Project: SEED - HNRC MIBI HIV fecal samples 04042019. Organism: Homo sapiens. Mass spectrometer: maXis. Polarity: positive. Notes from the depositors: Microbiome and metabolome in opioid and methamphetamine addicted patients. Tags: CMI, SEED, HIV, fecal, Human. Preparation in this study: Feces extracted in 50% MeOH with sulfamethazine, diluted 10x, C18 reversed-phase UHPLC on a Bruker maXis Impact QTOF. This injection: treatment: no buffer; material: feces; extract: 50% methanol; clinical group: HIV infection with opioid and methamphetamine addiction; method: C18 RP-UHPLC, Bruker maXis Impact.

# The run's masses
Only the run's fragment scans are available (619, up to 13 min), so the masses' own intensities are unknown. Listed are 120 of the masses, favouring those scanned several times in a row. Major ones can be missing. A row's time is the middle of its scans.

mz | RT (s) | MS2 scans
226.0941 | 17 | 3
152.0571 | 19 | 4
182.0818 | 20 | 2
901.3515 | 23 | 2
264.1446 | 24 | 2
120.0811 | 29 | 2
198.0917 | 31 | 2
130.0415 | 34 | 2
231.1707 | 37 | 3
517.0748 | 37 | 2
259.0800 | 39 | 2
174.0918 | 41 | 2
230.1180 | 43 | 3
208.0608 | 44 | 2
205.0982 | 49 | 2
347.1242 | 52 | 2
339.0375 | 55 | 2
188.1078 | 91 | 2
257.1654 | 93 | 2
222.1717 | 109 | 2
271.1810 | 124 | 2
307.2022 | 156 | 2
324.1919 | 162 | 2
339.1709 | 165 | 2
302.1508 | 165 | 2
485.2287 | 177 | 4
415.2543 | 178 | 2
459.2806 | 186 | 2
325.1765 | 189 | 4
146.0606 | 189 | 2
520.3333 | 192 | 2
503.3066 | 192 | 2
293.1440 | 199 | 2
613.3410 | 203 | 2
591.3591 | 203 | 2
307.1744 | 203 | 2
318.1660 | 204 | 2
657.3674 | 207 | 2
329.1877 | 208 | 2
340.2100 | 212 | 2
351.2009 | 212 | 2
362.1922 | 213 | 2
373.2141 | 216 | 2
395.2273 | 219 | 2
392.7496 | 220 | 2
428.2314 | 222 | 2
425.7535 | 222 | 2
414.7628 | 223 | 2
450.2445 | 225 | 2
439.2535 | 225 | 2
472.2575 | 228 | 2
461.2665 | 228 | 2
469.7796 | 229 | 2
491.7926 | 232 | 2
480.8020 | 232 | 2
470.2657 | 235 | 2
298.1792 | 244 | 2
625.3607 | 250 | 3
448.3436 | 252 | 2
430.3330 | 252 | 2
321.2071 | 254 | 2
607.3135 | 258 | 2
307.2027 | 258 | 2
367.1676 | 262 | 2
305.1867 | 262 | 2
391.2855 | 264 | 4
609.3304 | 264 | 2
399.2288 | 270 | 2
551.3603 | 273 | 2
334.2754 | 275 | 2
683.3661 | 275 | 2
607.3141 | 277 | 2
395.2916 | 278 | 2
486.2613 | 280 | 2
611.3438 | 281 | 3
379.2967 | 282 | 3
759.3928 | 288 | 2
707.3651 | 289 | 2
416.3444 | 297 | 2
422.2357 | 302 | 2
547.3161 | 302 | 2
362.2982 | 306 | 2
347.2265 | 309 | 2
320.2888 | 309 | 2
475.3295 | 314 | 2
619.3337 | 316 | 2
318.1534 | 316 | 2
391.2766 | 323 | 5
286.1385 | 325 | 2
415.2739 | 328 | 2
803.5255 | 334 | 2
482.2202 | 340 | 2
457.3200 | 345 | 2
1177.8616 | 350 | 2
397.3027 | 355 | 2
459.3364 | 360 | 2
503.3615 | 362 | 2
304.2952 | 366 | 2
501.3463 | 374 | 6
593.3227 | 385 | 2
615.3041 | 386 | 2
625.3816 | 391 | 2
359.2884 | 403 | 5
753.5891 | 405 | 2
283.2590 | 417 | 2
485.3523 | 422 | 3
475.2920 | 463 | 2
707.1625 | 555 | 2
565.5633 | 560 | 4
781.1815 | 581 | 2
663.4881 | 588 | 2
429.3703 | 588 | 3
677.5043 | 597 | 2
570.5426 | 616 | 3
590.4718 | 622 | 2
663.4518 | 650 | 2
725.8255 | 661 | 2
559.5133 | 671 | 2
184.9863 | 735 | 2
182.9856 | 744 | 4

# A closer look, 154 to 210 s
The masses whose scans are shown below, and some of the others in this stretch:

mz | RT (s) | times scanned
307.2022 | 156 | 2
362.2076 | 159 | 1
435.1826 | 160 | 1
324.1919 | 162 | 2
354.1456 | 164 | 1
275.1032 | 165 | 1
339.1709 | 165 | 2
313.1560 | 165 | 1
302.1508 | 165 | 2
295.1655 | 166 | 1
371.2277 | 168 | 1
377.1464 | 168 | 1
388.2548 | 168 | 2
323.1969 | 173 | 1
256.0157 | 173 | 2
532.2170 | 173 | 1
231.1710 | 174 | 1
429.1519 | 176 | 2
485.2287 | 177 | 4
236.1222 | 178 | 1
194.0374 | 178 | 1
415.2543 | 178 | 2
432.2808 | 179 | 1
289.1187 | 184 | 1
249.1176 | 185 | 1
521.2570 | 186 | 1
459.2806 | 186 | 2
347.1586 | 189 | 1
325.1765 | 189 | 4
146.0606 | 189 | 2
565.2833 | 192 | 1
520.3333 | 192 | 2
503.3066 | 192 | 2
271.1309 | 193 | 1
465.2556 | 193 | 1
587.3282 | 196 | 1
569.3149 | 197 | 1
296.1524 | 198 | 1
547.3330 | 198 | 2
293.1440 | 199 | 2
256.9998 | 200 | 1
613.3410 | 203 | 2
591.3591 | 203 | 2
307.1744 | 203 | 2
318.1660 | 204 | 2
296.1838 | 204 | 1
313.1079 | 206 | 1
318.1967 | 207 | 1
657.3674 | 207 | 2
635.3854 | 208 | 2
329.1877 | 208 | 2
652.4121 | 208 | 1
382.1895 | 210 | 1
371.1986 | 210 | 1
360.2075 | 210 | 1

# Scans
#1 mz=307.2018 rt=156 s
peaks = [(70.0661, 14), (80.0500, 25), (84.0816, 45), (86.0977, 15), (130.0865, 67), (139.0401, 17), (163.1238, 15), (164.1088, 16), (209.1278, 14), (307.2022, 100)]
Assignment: Tentative composition C17H27N2O3+. (p = 0.56).
Peaks:
- 70.0661: C4H8N+
- 80.0500: C5H6N+
- 84.0816: C5H10N+
- 86.0977: C5H12N+
- 130.0865: C6H12NO2+
- 139.0401: C7H7O3+
- 163.1238: C10H15N2+
- 307.2022: precursor

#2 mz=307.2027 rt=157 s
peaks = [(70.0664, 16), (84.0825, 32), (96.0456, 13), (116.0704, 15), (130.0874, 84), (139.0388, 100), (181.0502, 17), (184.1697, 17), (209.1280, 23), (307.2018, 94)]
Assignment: Fragments with one fitting formula: 130.0874 C6H12NO2+, 116.0704 C5H10NO2+, 96.0456 C5H6NO+.

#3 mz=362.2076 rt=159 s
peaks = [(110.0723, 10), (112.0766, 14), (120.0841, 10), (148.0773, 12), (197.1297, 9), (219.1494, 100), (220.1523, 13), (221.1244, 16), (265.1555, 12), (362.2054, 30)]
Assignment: C19H28N3O4+; most likely C19H27N3O4 as [M+H]+. No structure assigned. (p = 0.87). Likely class: Carboxylic acids and derivatives. A better scan would help confirm this.
Possible structures for C19H27N3O4 [M+H]+ (probability):
- Phe-Val-Pro, CC(C)C(NC(=O)C(N)Cc1ccccc1)C(=O)N1CCCC1C(=O)O (0.44)
- Val-Phe-Pro, CC(C)C(N)C(=O)NC(Cc1ccccc1)C(=O)N1CCCC1C(=O)O (0.03)
- none of these (0.53)
Peaks:
- 110.0723: C5H8N3+
- 112.0766: C6H10NO+
- 197.1297: C10H17N2O2+
- 219.1494: C13H19N2O+
- 265.1555: C14H21N2O3+ (C5H7NO lost)
- 362.2054: precursor

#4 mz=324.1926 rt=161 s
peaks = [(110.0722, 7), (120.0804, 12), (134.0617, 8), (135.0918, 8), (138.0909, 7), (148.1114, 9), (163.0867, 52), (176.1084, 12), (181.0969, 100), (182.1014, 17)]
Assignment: C16H26N3O4+; most likely C16H25N3O4 as [M+H]+. No structure assigned. (p = 0.71).
Peaks:
- 110.0722: C5H8N3+
- 120.0804: C8H10N+
- 135.0918: C8H11N2+
- 138.0909: C8H12NO+
- 163.0867: C9H11N2O+
- 176.1084: C11H14NO+
- 181.0969: C9H13N2O2+

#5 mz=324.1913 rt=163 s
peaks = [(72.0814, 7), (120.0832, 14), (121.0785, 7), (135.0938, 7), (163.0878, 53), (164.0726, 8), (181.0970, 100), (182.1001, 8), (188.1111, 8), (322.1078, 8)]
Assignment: Tentative composition C16H26N3O4+. A better scan would help confirm this. (p = 0.70).
Peaks:
- 72.0814: C4H10N+
- 163.0878: C9H11N2O+
- 181.0970: C9H13N2O2+

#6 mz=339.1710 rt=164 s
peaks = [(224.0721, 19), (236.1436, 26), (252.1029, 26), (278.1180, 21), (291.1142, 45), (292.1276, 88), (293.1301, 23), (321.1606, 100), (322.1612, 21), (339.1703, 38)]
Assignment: C20H23N2O3+; most likely C20H22N2O3 as [M+H]+. No structure assigned. (p = 0.81).
Peaks:
- 224.0721: C14H10NO2+
- 236.1436: C17H18N+
- 252.1029: C16H14NO2+ (C4H9NO lost)
- 278.1180: C18H16NO2+ (C2H7NO lost)
- 291.1142: C18H15N2O2+
- 321.1606: C20H21N2O2+ (H2O lost)
- 339.1703: precursor

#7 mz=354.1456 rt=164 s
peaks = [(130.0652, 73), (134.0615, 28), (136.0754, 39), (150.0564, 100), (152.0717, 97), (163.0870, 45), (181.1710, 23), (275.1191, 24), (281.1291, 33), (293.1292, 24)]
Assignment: C19H20N3O4+; most likely C19H19N3O4 as [M+H]+. No structure assigned. (p = 0.84).
Possible structures for C19H19N3O4 [M+H]+ (probability):
- Cc1ncc(CO)c(C2NC(C(=O)O)Cc3c2[nH]c2ccccc32)c1O (0.46)
- Cc1ncc(CO)c(C=NC(Cc2c[nH]c3ccccc23)C(=O)O)c1O (0.09)
- O=C(O)C1=CC(=CC=NC(Cc2c[nH]c3ccccc23)C(=O)O)CCN1 (0.03)
- none of these (0.42)
Peaks:
- 130.0652: C9H8N+
- 136.0754: C8H10NO+
- 150.0564: C8H8NO2+
- 152.0717: C8H10NO2+
- 163.0870: C9H11N2O+
- 275.1191: C18H15N2O+ (CH5NO3 lost)
- 281.1291: C17H17N2O2+ (C2H3NO2 lost)
- 293.1292: C18H17N2O2+ (CH3NO2 lost)

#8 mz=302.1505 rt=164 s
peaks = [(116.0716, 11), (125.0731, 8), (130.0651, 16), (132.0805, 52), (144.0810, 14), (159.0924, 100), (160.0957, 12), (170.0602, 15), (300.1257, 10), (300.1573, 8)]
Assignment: [M+H]+ of C16H19N3O3; probably trp-pro, NC(Cc1c[nH]c2ccccc12)C(=O)N1CCCC1C(=O)O or a near isomer. (p = 0.81). Likely class: Carboxylic acids and derivatives.
Peaks:
- 116.0716: C5H10NO2+
- 130.0651: C9H8N+
- 132.0805: C9H10N+
- 144.0810: C10H10N+
- 159.0924: C10H11N2+
- 170.0602: C11H8NO+

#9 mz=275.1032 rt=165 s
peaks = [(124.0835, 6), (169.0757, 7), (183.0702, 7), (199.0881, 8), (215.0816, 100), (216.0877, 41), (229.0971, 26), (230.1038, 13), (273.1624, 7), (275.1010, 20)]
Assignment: C14H15N2O4+; most likely C14H14N2O4 as [M+H]+. No structure assigned. A better scan would help confirm this. (p = 0.74).
Possible structures for C14H14N2O4 [M+H]+ (probability):
- CC1(C(=O)O)NC(C(=O)O)Cc2c1[nH]c1ccccc21 (0.25)
- O=C(O)CC1NC(C(=O)O)Cc2c1[nH]c1ccccc21 (in silico) (0.04)
- none of these (0.71)
Peaks:
- 169.0757: C11H9N2+
- 199.0881: C12H11N2O+ (C2H4O3 lost)
- 215.0816: C12H11N2O2+ (C2H4O2 lost)
- 229.0971: C13H13N2O2+ (CH2O2 lost)
- 275.1010: precursor

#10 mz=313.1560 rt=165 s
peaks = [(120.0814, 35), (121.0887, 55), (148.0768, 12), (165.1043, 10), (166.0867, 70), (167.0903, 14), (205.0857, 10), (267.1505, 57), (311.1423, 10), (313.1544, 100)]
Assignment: C18H21N2O3+; most likely C18H20N2O3 as [M+H]+. No structure assigned. (p = 0.97). Likely class: Carboxylic acids and derivatives.
Possible structures for C18H20N2O3 [M+H]+ (probability):
- Phe-Phe, NC(Cc1ccccc1)C(=O)NC(Cc1ccccc1)C(=O)O (0.28)
- Cc1ccc(NC(=O)NC(Cc2ccccc2)C(=O)O)cc1C (0.09)
- Cc1cccc(NC(=O)NC(Cc2ccccc2)C(=O)O)c1C (0.05)
- none of these (0.58)
Peaks:
- 120.0814: C8H10N+
- 121.0887: C8H11N+•
- 148.0768: C9H10NO+
- 166.0867: C9H12NO2+
- 205.0857: C12H13O3+
- 267.1505: C17H19N2O+ (CH2O2 lost)
- 313.1544: precursor

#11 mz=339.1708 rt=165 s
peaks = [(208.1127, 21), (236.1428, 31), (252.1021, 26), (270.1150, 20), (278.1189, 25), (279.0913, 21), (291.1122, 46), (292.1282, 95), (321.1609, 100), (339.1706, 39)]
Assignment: C20H23N2O3+; most likely C20H22N2O3 as [M+H]+. No structure assigned. (p = 0.81).
Peaks:
- 208.1127: C15H14N+
- 236.1428: C14H20O3+•
- 252.1021: C16H14NO2+ (C4H9NO lost)
- 270.1150: C19H14N2+•
- 278.1189: C18H16NO2+ (C2H7NO lost)
- 279.0913: C17H13NO3+•
- 291.1122: C18H15N2O2+
- 321.1609: C20H21N2O2+ (H2O lost)
- 339.1706: precursor

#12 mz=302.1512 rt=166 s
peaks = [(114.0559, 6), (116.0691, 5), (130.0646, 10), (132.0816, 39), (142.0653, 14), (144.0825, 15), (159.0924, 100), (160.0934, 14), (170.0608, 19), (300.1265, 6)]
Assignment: [M+H]+ of C16H19N3O3; probably trp-pro, NC(Cc1c[nH]c2ccccc12)C(=O)N1CCCC1C(=O)O or a near isomer. (p = 0.82). Likely class: Carboxylic acids and derivatives.
Peaks:
- 114.0559: C5H8NO2+
- 130.0646: C9H8N+
- 132.0816: C9H10N+
- 142.0653: C10H8N+
- 159.0924: C10H11N2+
- 170.0608: C11H8NO+

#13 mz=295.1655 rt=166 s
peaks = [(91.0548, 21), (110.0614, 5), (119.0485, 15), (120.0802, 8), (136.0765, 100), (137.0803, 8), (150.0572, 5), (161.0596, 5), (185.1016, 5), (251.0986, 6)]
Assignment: Tentative composition C15H23N2O4+. This ion alone may not settle the call. (p = 0.53).
Peaks:
- 91.0548: C7H7+
- 110.0614: C6H8NO+
- 120.0802: C8H10N+
- 136.0765: C8H10NO+
- 161.0596: C10H9O2+

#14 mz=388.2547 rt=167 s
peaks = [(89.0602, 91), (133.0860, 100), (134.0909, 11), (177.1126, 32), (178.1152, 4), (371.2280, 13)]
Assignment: [M+NH4]+ of C16H34O9, probably Octaethylene glycol, OCCOCCOCCOCCOCCOCCOCCOCCO. (p = 0.87). Likely class: Organooxygen compounds.
Possible structures for C16H34O9 [M+NH4]+ (probability):
- Octaethylene glycol, OCCOCCOCCOCCOCCOCCOCCOCCO (0.87)
- none of these (0.13)
Peaks:
- 89.0602: C4H9O2+ (piece *CCOCCO)
- 133.0860: C6H13O3+ (piece *CCOCCOCCO)
- 177.1126: C8H17O4+ (piece *CCOCCOCCOCCO)
- 371.2280: C16H35O9+ (NH3 lost)

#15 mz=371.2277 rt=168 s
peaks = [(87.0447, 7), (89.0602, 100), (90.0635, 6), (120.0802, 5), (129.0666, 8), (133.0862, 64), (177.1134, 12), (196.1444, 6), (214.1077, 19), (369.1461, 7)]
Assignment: Elutes with scan 14, and the two masses fit one molecule, C16H34O9, as [M+NH4]+ there and [M+H]+ here. That would make the ion C16H35O9+.
Peaks:
- 87.0447: C4H7O2+
- 89.0602: C4H9O2+
- 133.0862: C6H13O3+
- 177.1134: C8H17O4+

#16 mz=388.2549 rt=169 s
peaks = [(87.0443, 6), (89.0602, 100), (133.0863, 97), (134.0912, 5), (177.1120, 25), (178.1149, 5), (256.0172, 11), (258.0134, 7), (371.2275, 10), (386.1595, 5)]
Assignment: [M+NH4]+ of C16H34O9, probably Octaethylene glycol, OCCOCCOCCOCCOCCOCCOCCOCCO. (p = 0.87). Likely class: Organooxygen compounds.
Possible structures for C16H34O9 [M+NH4]+ (probability):
- Octaethylene glycol, OCCOCCOCCOCCOCCOCCOCCOCCO (0.87)
- none of these (0.13)
Peaks:
- 87.0443: C4H7O2+
- 89.0602: C4H9O2+ (piece *CCOCCO)
- 133.0863: C6H13O3+ (piece *CCOCCOCCO)
- 177.1120: C8H17O4+ (piece *CCOCCOCCOCCO)
- 371.2275: C16H35O9+ (NH3 lost)

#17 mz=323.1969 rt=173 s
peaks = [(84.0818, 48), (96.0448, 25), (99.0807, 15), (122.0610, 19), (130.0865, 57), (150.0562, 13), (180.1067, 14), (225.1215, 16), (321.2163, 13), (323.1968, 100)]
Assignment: Formula candidates: C17H27N2O4+ 0.22. Fragments with one fitting formula: 122.0610 C7H8NO+, 96.0448 C5H6NO+, 84.0818 C5H10N+. Commonly read as 84.0818 (lysine or pipecolate immonium), though other structures fit.

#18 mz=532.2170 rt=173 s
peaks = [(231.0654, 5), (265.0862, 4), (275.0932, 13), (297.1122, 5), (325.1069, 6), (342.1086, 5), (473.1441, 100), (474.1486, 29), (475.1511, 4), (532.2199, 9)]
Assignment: Formula candidates: C25H35NNaO10+ 0.15. Neutral losses: C3H9N to 473.1441.

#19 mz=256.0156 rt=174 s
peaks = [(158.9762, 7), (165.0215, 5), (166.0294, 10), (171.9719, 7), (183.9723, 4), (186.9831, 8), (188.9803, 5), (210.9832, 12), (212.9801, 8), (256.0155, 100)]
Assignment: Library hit: lamotrigine; C9H7Cl2N5; [M+H]+; Nc1nnc(-c2cccc(Cl)c2Cl)c(N)n1. Compound class: Benzenoids / Benzene and substituted derivatives.
Peaks:
- 165.0215: C8H6ClN2+ (CH2ClN3 lost)
- 166.0294: C8H7ClN2+•
- 171.9719: C7H4Cl2N+ (C2H4N4 lost)
- 186.9831: C7H5Cl2N2+ (C2H3N3 lost)
- 256.0155: precursor

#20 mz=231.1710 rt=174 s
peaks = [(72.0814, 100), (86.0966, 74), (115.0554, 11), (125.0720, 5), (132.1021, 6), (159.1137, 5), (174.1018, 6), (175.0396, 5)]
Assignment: [M+H]+ of C11H22N2O3; a weak lead is ValylIsoleucine, CCC(C)C(NC(=O)C(N)C(C)C)C(=O)O or something close to it. (p = 0.54). Likely class: Carboxylic acids and derivatives.
Peaks:
- 72.0814: C4H10N+
- 86.0966: C5H12N+
- 115.0554: C9H7+
- 125.0720: C6H9N2O+
- 132.1021: C6H14NO2+ (C5H9NO lost)
- 159.1137: C7H15N2O2+ (C4H8O lost)

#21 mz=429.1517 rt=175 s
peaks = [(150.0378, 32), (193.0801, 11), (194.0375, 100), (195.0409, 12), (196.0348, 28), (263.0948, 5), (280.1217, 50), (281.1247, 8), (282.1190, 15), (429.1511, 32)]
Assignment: Tentatively CSc1ccccc1C(=N)N1CCN(CCc2cc3c(cc2Cl)NC(=O)C3)CC1 (C22H25ClN4OS, [M+H]+). (p = 0.64). Likely class: Indoles and derivatives.
Possible structures for C22H25ClN4OS [M+H]+ (probability):
- CSc1ccccc1C(=N)N1CCN(CCc2cc3c(cc2Cl)NC(=O)C3)CC1 (0.64)
- none of these (0.36)
Peaks:
- 150.0378: C8H8NS+
- 193.0801: C10H13N2S+
- 194.0375: C10H9ClNO+
- 196.0348: C13H8S+•
- 280.1217: C14H19ClN3O+
- 429.1511: precursor

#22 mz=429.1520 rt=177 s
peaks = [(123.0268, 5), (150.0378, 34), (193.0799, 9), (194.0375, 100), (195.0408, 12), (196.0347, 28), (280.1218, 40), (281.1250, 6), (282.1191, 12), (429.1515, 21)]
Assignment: Tentatively CSc1ccccc1C(=N)N1CCN(CCc2cc3c(cc2Cl)NC(=O)C3)CC1 (C22H25ClN4OS, [M+H]+). (p = 0.64). Likely class: Indoles and derivatives.
Possible structures for C22H25ClN4OS [M+H]+ (probability):
- CSc1ccccc1C(=N)N1CCN(CCc2cc3c(cc2Cl)NC(=O)C3)CC1 (0.64)
- none of these (0.36)
Peaks:
- 123.0268: C7H7S+
- 150.0378: C8H8NS+
- 193.0799: C10H13N2S+
- 194.0375: C10H9ClNO+
- 196.0347: C13H8S+•
- 280.1218: C14H19ClN3O+
- 429.1515: precursor

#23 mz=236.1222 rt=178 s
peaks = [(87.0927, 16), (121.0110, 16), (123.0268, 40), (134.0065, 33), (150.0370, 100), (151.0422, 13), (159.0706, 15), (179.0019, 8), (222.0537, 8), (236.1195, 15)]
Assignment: C12H18N3S+; most likely C12H17N3S as [M+H]+. No structure assigned. (p = 0.86).
Possible structures for C12H17N3S [M+H]+ (probability):
- (2-methylsulfanylphenyl)-piperazin-1-ylmethanimine, CSc1ccccc1C(=N)N1CCNCC1 (0.45)
- none of these (0.55)
Peaks:
- 87.0927: C4H11N2+
- 121.0110: C7H5S+
- 123.0268: C7H7S+
- 134.0065: C7H4NS+
- 150.0370: C8H8NS+ (C4H10N2 lost)

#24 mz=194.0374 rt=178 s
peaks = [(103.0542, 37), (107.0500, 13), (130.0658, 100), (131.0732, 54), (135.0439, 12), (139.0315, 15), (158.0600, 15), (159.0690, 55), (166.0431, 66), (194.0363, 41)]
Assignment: C10H9ClNO+; most likely C10H8ClNO as [M+H]+. No structure assigned. (p = 0.78).
Peaks:
- 103.0542: C8H7+ (C2H2ClNO lost)
- 107.0500: C7H7O+ (C3H2ClN lost)
- 130.0658: C9H8N+ (CHClO lost)
- 131.0732: C9H9N+•
- 139.0315: C8H8Cl+ (C2HNO lost)
- 158.0600: C10H8NO+ (HCl lost)
- 159.0690: C10H9NO+•
- 166.0431: C9H9ClN+ (CO lost)
- 194.0363: precursor

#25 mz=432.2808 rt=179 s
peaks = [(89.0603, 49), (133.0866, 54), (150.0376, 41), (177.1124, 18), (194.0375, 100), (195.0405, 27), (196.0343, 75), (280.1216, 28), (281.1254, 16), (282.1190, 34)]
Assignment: Composition C18H42NO10+; not identified further. A better scan would help confirm this.

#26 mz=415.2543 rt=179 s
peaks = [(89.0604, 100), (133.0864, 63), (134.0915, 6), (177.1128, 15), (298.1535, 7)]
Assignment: [M+H]+ of C18H38O10, probably Nonaethylene glycol, OCCOCCOCCOCCOCCOCCOCCOCCOCCO. (p = 0.90). Likely class: Organooxygen compounds. A better scan would help confirm this.
Possible structures for C18H38O10 [M+H]+ (probability):
- Nonaethylene glycol, OCCOCCOCCOCCOCCOCCOCCOCCOCCO (0.90)
- none of these (0.10)
Peaks:
- 89.0604: C4H9O2+ (piece *CCOCCO)
- 133.0864: C6H13O3+ (piece *CCOCCOCCO)
- 177.1128: C8H17O4+ (piece *CCOCCOCCOCCO)

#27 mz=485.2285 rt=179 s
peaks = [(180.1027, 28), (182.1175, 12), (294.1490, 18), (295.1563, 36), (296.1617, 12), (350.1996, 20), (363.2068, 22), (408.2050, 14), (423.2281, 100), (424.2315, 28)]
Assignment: Formula candidates: C24H34N2NaO7+ 0.11.

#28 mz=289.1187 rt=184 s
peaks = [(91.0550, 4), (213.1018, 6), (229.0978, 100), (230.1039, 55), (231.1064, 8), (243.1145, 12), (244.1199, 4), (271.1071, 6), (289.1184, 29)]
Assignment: C15H17N2O4+; most likely C15H16N2O4 as [M+H]+. No structure assigned. (p = 0.77).
Peaks:
- 91.0550: C7H7+
- 213.1018: C13H13N2O+ (C2H4O3 lost)
- 229.0978: C13H13N2O2+ (C2H4O2 lost)
- 243.1145: C14H15N2O2+ (CH2O2 lost)
- 289.1184: precursor

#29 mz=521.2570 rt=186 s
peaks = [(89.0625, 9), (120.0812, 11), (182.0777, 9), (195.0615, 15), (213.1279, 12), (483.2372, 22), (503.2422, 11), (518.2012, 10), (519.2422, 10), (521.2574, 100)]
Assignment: Fragments with one fitting formula: 120.0812 C8H10N+. Commonly read as 120.0812 (phenylalanine immonium), though other structures fit.

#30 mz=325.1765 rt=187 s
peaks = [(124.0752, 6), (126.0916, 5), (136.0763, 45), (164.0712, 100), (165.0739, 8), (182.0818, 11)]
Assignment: Tentative composition C16H25N2O5+. The call may need more than this one scan. (p = 0.72).
Peaks:
- 124.0752: C7H10NO+
- 126.0916: C7H12NO+
- 136.0763: C8H10NO+
- 164.0712: C9H10NO2+
- 182.0818: C9H12NO3+

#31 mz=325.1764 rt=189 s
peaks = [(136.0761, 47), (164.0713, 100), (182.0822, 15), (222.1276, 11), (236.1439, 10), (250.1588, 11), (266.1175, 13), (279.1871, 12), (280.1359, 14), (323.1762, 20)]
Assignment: Tentative composition C16H25N2O5+. The call may need more than this one scan. (p = 0.71).
Peaks:
- 136.0761: C8H10NO+
- 164.0713: C9H10NO2+
- 182.0822: C9H12NO3+

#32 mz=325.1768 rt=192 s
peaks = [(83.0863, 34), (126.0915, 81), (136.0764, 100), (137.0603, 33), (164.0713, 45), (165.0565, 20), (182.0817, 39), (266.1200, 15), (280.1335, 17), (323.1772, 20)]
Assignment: Tentative composition C16H25N2O5+. The call may need more than this one scan. (p = 0.65).
Peaks:
- 83.0863: C6H11+
- 126.0915: C7H12NO+
- 136.0764: C8H10NO+
- 137.0603: C8H9O2+
- 164.0713: C9H10NO2+
- 182.0817: C9H12NO3+

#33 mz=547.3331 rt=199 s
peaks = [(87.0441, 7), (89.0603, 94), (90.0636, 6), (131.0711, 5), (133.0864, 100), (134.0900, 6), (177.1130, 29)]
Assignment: [M+H]+ of C24H50O13, probably dodecaethylene glycol, OCCOCCOCCOCCOCCOCCOCCOCCOCCOCCOCCOCCO. (p = 0.83). Likely class: Organooxygen compounds.
Possible structures for C24H50O13 [M+H]+ (probability):
- dodecaethylene glycol, OCCOCCOCCOCCOCCOCCOCCOCCOCCOCCOCCOCCO (0.83)
- none of these (0.17)
Peaks:
- 87.0441: C4H7O2+
- 89.0603: C4H9O2+ (piece *CCOCCO)
- 131.0711: C6H11O3+
- 133.0864: C6H13O3+ (piece *CCOCCOCCO)
- 177.1130: C8H17O4+ (piece *CCOCCOCCOCCO)

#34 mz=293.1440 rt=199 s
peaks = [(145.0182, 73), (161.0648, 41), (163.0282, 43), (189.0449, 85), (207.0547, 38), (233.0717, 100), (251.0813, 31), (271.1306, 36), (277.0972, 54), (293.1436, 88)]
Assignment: Probably not a sample metabolite as such: calcium adduct ion, CaC15H25O3+. (p = 0.55)

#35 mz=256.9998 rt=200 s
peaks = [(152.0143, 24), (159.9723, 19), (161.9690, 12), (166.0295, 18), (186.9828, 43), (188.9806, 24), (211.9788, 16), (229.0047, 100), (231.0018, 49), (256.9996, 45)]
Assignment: C9H7Cl2N4O+; most likely C9H6Cl2N4O as [M+H]+. No structure assigned. (p = 0.99). Likely class: Benzene and substituted derivatives.
Possible structures for C9H6Cl2N4O [M+H]+ (probability):
- 3-amino-6-(2,3-dichlorophenyl)-4H-1,2,4-triazin-5-one, Nc1nnc(-c2cccc(Cl)c2Cl)c(=O)[nH]1 (0.48)
- none of these (0.52)
Peaks:
- 152.0143: C7H5ClN2+•
- 159.9723: C6H4Cl2N+ (C3H3N3O lost)
- 166.0295: C8H7ClN2+•
- 186.9828: C7H5Cl2N2+ (C2H2N2O lost)
- 211.9788: C8H4Cl2N3+ (CH3NO lost)
- 229.0047: C8H7Cl2N4+ (CO lost)
- 256.9996: precursor

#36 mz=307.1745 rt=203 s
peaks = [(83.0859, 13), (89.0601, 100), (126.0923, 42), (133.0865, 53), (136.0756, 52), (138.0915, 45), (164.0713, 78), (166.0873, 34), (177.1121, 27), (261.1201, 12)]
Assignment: Fragments with one fitting formula: 133.0865 C6H13O3+, 126.0923 C7H12NO+, 89.0601 C4H9O2+, 83.0859 C6H11+. Commonly read as 133.0865 (polyethylene glycol unit), 89.0601 (polyethylene glycol unit), though other structures fit.

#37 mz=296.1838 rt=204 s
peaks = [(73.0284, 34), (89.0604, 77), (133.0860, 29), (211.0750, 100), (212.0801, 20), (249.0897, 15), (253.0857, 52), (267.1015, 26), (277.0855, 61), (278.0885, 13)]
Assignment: Fragments with one fitting formula: 89.0604 C4H9O2+, 73.0284 C3H5O2+. Commonly read as 89.0604 (polyethylene glycol unit), though other structures fit.

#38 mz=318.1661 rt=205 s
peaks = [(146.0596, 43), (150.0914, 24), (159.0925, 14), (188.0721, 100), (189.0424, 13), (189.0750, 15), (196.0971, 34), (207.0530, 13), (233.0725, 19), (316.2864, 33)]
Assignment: Tentative composition C13H24N3O6+. The call may need more than this one scan. (p = 0.63).
Peaks:
- 146.0596: C9H8NO+
- 150.0914: C9H12NO+
- 159.0925: C10H11N2+
- 188.0721: C11H10NO2+
- 189.0424: C10H7NO3+•
- 196.0971: C10H14NO3+
- 207.0530: C10H9NO4+•

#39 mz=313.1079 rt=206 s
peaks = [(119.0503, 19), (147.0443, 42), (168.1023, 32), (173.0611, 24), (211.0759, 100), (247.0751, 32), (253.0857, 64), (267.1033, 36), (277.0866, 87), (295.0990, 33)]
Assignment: Composition C18H17O5+; not identified further. (p = 0.99).
Peaks:
- 119.0503: C8H7O+
- 147.0443: C9H7O2+
- 173.0611: C11H9O2+
- 211.0759: C14H11O2+
- 247.0751: C17H11O2+
- 253.0857: C16H13O3+ (C2H4O2 lost)
- 267.1033: C17H15O3+ (CH2O2 lost)
- 277.0866: C18H13O3+ (2 H2O lost)
- 295.0990: C18H15O4+ (H2O lost)

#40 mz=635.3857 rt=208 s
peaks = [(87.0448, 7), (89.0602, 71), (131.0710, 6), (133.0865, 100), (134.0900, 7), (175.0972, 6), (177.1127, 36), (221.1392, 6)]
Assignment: [M+H]+ of C28H58O15, probably HO-PEG14-OH, OCCOCCOCCOCCOCCOCCOCCOCCOCCOCCOCCOCCOCCOCCO. (p = 0.82). Likely class: Organooxygen compounds.
Possible structures for C28H58O15 [M+H]+ (probability):
- HO-PEG14-OH, OCCOCCOCCOCCOCCOCCOCCOCCOCCOCCOCCOCCOCCOCCO (0.82)
- none of these (0.18)
Peaks:
- 87.0448: C4H7O2+
- 89.0602: C4H9O2+ (piece *CCOCCO)
- 131.0710: C6H11O3+
- 133.0865: C6H13O3+ (piece *CCOCCOCCO)
- 175.0972: C8H15O4+
- 177.1127: C8H17O4+ (piece *CCOCCOCCOCCO)
- 221.1392: C10H21O5+ (piece *CCOCCOCCOCCOCCO)

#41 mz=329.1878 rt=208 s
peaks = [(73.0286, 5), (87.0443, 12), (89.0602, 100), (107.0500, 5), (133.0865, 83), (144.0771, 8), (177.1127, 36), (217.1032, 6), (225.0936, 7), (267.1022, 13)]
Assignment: Formula candidates: C17H30O4P+ 0.15. Fragments with one fitting formula: 133.0865 C6H13O3+, 107.0500 C7H7O+, 89.0602 C4H9O2+, 87.0443 C4H7O2+, 73.0286 C3H5O2+. Commonly read as 133.0865 (polyethylene glycol unit), 89.0602 (polyethylene glycol unit), though other structures fit.

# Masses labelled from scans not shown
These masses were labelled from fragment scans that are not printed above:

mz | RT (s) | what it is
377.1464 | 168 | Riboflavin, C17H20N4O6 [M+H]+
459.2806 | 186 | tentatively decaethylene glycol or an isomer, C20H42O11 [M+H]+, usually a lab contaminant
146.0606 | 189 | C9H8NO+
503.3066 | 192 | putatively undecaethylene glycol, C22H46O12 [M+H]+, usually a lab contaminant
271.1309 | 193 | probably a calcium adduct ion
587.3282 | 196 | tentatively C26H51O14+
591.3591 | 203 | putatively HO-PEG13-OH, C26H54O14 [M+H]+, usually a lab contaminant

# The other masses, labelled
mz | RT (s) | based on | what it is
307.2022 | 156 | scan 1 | tentatively C17H27N2O3+
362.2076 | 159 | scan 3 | probably C19H27N3O4 [M+H]+
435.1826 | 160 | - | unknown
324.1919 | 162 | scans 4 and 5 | probably C16H25N3O4 [M+H]+
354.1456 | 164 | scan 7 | probably C19H19N3O4 [M+H]+
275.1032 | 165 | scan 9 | probably C14H14N2O4 [M+H]+
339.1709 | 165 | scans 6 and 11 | probably C20H22N2O3 [M+H]+
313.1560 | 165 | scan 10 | probably C18H20N2O3 [M+H]+
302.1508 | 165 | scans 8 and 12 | likely trp-pro or an isomer, C16H19N3O3 [M+H]+
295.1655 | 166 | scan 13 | tentatively C15H23N2O4+
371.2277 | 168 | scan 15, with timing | probably [M+H]+ of the molecule that gives 388.2548 (likely Octaethylene glycol), usually a lab contaminant
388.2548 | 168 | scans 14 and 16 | likely Octaethylene glycol, C16H34O9 [M+NH4]+, usually a lab contaminant
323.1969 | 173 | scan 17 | unknown
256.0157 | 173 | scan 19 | putatively lamotrigine, C9H7Cl2N5 [M+H]+
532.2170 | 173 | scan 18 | unknown
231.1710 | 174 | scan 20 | tentatively ValylIsoleucine or an isomer, C11H22N2O3 [M+H]+
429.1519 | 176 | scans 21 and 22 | tentatively CSc1ccccc1C(=N)N1CCN(CCc2cc3c(cc2Cl)NC(=O)C3)CC1, C22H25ClN4OS [M+H]+
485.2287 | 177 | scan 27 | unknown
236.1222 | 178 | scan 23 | probably C12H17N3S [M+H]+
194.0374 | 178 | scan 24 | probably C10H8ClNO [M+H]+
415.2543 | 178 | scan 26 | likely Nonaethylene glycol, C18H38O10 [M+H]+, usually a lab contaminant
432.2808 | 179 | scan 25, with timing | probably [M+NH4]+ of the molecule that gives 415.2543 (likely Nonaethylene glycol), usually a lab contaminant
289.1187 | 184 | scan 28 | probably C15H16N2O4 [M+H]+
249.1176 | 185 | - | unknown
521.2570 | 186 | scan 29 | unknown
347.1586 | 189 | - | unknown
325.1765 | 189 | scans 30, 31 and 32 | tentatively C16H25N2O5+
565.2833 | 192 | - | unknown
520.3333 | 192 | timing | probably [M+NH4]+ of the molecule that gives 503.3066 (putatively undecaethylene glycol), usually a lab contaminant
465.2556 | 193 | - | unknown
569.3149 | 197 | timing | probably [M+Na]+ of the molecule that gives 547.3330 (likely dodecaethylene glycol), usually a lab contaminant
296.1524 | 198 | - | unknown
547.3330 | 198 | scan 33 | likely dodecaethylene glycol, C24H50O13 [M+H]+, usually a lab contaminant
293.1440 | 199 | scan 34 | probably a calcium adduct ion
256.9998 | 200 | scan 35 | probably C9H6Cl2N4O [M+H]+
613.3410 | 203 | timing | probably [M+Na]+ of the molecule that gives 591.3591 (putatively HO-PEG13-OH), usually a lab contaminant
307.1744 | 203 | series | probably a PEG-type polymer or detergent, in a series 44.026 Da apart in neutral mass
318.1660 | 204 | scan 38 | tentatively C13H24N3O6+
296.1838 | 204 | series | probably a PEG-type polymer or detergent, in a series 44.026 Da apart in neutral mass
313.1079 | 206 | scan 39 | C18H17O5+
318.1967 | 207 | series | probably a PEG-type polymer or detergent, in a series 44.026 Da apart in neutral mass
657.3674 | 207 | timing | probably [M+Na]+ of the molecule that gives 635.3854 (likely HO-PEG14-OH), usually a lab contaminant
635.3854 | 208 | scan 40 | likely HO-PEG14-OH, C28H58O15 [M+H]+, usually a lab contaminant
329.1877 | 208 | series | probably a PEG-type polymer or detergent, in a series 44.026 Da apart in neutral mass
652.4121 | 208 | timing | probably [M+NH4]+ of the molecule that gives 635.3854 (likely HO-PEG14-OH), usually a lab contaminant
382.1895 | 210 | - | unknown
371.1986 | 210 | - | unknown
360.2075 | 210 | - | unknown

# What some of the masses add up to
- At 168 s, 2 masses probably come from one molecule, likely Octaethylene glycol (C16H34O9), usually a lab contaminant: 388.2548 [M+NH4]+ and 371.2277 [M+H]+.
- At 178 s, 2 masses probably come from one molecule, likely Nonaethylene glycol (C18H38O10), usually a lab contaminant: 415.2543 [M+H]+ and 432.2808 [M+NH4]+.
- At 192 s, 2 masses probably come from one molecule, putatively undecaethylene glycol (C22H46O12), usually a lab contaminant: 503.3066 [M+H]+ and 520.3333 [M+NH4]+.
- At 198 s, 2 masses probably come from one molecule, likely dodecaethylene glycol (C24H50O13), usually a lab contaminant: 547.3330 [M+H]+ and 569.3149 [M+Na]+.
- At 203 s, 2 masses probably come from one molecule, putatively HO-PEG13-OH (C26H54O14), usually a lab contaminant: 591.3591 [M+H]+ and 613.3410 [M+Na]+.
- At 208 s, 3 masses probably come from one molecule, likely HO-PEG14-OH (C28H58O15), usually a lab contaminant: 635.3854 [M+H]+, 657.3674 [M+Na]+ and 652.4121 [M+NH4]+.